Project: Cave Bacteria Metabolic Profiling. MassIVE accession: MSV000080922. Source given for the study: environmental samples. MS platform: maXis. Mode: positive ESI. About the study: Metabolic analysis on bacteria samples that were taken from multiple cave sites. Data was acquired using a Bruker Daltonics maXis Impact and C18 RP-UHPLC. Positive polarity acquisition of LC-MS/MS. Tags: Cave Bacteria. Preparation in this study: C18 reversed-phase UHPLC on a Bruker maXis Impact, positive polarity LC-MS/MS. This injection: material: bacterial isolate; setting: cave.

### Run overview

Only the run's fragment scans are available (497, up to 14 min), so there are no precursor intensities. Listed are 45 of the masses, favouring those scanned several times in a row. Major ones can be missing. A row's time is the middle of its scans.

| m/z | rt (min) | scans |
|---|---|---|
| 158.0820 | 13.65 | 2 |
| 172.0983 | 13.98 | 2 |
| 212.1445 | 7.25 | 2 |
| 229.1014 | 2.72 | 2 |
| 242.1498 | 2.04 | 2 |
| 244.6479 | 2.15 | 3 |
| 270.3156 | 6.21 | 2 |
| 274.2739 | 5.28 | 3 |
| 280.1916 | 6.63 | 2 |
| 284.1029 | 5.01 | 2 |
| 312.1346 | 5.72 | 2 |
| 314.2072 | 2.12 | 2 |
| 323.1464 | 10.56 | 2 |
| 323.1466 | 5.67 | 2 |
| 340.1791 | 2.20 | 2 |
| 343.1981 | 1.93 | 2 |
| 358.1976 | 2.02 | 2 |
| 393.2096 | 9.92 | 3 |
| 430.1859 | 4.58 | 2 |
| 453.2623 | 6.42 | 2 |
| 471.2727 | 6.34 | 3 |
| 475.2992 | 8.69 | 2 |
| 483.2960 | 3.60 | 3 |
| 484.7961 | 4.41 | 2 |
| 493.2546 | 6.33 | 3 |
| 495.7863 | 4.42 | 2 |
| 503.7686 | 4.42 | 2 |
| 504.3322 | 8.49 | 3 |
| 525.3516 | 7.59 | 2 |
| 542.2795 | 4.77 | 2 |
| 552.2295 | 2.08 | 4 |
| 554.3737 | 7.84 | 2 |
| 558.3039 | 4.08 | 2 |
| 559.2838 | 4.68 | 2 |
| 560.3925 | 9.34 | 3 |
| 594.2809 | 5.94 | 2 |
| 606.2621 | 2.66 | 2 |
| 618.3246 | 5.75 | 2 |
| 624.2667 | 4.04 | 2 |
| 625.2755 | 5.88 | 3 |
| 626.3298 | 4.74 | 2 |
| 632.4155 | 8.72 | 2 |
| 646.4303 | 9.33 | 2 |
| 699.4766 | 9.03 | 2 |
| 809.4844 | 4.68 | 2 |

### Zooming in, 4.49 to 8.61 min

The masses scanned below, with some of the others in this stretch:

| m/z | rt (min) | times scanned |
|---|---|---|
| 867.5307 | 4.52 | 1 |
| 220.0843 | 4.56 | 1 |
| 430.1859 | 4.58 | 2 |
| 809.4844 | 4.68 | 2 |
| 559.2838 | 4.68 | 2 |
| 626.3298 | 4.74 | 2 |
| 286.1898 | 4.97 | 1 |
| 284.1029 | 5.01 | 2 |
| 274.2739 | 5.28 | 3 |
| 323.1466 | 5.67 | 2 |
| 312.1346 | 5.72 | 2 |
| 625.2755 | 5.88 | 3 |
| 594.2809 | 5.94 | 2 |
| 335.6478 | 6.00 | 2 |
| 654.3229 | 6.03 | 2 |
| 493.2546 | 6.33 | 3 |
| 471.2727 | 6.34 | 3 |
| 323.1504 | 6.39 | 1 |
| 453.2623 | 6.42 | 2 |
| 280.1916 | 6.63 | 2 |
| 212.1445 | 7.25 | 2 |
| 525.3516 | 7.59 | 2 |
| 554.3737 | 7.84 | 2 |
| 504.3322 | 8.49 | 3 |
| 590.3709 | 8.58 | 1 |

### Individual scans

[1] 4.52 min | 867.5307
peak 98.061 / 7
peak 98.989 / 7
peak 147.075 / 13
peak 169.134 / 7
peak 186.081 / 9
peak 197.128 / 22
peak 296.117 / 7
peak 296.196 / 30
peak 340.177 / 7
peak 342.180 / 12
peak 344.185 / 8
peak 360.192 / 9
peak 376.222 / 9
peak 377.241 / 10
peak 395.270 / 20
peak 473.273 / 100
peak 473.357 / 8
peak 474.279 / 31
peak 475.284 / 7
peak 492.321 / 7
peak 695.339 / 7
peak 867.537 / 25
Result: C45H71N8O9+; most likely C45H70N8O9 as [M+H]+. No structure assigned. This scan alone may not settle the call. (p = 0.71).
Annotated peaks:
- 867.537: C45H71N8O9+ (precursor)
- 695.339: C35H47N6O9+ (C10H24N2 lost)
- 169.134: C9H17N2O+
- 98.061: C5H8NO+

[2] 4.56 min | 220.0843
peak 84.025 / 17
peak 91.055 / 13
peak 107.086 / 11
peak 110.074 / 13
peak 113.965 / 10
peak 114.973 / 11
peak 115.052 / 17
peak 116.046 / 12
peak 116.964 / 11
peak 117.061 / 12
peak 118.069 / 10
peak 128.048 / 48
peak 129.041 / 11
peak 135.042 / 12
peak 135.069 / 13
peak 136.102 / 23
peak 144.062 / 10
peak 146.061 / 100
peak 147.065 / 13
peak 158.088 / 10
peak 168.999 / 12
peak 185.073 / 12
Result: No confident match or formula.

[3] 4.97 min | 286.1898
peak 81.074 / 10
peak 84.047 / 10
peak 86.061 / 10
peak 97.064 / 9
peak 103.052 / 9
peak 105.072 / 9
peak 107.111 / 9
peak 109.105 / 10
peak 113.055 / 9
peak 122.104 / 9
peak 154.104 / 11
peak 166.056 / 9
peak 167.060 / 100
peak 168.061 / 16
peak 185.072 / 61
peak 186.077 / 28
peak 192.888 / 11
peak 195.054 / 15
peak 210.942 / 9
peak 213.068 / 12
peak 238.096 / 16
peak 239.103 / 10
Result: Small ions: 86.061 C4H8NO+.

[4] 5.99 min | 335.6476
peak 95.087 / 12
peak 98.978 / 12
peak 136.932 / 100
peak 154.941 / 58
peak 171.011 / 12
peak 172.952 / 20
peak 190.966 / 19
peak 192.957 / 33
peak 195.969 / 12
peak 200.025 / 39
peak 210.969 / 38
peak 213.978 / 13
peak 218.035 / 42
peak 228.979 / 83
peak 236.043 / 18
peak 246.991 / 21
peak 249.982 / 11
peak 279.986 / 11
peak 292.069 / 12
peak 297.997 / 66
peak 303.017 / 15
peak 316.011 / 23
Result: Small ions: 95.087 C7H11+.

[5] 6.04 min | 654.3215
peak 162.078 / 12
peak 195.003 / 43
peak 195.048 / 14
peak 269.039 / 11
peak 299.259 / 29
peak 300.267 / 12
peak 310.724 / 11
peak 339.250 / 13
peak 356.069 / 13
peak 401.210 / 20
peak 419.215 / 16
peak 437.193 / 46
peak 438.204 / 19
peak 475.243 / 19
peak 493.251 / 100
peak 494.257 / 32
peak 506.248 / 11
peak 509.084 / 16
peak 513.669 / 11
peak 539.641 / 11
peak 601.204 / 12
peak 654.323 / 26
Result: C27H54NNaO13P+; most likely C27H54NO13P as [M+Na]+. No structure assigned. Another ion of the same compound would help confirm this. (p = 0.75).
Annotated peaks:
- 654.323: C27H54NNaO13P+ (precursor)
- 506.248: C21H42NNaO9P+ (C6H12O4 lost)
- 401.210: C18H35NaO6P+
- 299.259: C18H35O3+
- 195.048: C6H11O7+
- 195.003: C3H9NaO6P+
- 162.078: C6H12NO4+

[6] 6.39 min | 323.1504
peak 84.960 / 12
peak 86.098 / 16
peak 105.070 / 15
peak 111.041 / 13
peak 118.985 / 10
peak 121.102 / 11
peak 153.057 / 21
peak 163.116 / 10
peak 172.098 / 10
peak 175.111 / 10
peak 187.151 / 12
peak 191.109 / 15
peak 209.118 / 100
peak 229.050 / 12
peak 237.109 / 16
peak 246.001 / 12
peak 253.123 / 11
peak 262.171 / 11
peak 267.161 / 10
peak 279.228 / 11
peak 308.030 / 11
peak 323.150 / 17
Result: Neutral losses: C5H8O4 to 191.109. Small ions: 121.102 C9H13+, 86.098 C5H12N+.

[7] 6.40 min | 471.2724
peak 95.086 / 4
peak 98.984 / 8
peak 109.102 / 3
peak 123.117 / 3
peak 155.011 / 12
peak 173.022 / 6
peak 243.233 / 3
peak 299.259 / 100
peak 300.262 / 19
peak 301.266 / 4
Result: [M+H]+ of LPG 15:0, C21H43O9P. (p = 0.96).
Annotated peaks:
- 299.259: C18H35O3+ (C3H9O6P lost)
- 98.984: H4O4P+
- 95.086: C7H11+

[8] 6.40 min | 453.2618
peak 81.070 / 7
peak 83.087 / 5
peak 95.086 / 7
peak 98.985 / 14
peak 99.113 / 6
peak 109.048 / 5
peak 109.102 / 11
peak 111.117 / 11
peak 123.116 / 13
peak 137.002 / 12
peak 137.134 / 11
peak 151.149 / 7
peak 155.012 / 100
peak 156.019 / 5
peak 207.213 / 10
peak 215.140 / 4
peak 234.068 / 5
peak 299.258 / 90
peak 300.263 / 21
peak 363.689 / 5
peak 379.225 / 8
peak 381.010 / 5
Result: Appears at about the same time as scan 7, and the two masses fit one molecule, C21H43O9P, as [M+H]+ there and [M+H-H2O]+ here. So this ion is probably C21H42O8P+.
Annotated peaks:
- 379.225: C18H36O6P+ (C3H6O2 lost)
- 299.258: C18H35O3+ (C3H7O5P lost)
- 207.213: C15H27+
- 151.149: C11H19+
- 137.134: C10H17+
- 137.002: C3H6O4P+
- 123.116: C9H15+
- 111.117: C8H15+
- 109.102: C8H13+
- 98.985: H4O4P+
- 95.086: C7H11+
- 83.087: C6H11+
- 81.070: C6H9+

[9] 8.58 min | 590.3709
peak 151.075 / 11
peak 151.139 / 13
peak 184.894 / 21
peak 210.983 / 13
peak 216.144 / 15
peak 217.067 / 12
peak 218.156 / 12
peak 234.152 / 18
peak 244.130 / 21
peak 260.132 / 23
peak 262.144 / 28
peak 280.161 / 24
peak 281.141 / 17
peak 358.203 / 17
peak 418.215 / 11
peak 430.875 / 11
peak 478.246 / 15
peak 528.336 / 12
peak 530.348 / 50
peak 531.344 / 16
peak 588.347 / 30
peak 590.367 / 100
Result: Neutral losses: C2H4O2 to 530.348.

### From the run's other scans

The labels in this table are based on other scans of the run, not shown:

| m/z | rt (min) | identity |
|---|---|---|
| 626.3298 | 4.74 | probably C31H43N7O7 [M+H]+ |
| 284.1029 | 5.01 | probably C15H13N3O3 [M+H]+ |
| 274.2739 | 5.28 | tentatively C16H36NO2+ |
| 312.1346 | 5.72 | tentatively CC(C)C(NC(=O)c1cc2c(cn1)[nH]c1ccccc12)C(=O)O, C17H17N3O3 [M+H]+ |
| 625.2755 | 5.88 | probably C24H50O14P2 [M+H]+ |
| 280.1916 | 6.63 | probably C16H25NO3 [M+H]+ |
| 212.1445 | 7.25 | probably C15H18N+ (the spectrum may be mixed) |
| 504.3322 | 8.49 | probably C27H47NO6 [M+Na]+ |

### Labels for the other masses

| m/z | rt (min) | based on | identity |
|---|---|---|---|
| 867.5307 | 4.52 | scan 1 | probably C45H70N8O9 [M+H]+ |
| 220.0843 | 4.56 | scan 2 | no label |
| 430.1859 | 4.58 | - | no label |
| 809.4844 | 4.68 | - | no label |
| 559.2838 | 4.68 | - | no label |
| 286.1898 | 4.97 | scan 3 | no label |
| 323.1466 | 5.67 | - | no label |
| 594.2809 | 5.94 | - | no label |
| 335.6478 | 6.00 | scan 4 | no label |
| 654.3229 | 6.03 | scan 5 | probably C27H54NO13P [M+Na]+ |
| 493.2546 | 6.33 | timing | probably [M+Na]+ of the molecule that gives 471.2727 (LPG 15:0) |
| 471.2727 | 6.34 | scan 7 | LPG 15:0, C21H43O9P [M+H]+ |
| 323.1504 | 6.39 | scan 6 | no label |
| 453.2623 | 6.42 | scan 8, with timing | probably [M+H-H2O]+ of the molecule that gives 471.2727 (LPG 15:0) |
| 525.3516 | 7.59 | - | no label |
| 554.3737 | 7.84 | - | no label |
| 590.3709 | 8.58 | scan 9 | no label |

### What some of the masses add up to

- At 6.34 min, 3 masses probably come from one molecule, LPG 15:0 (C21H43O9P): 471.2727 [M+H]+, 493.2546 [M+Na]+ and 453.2623 [M+H-H2O]+.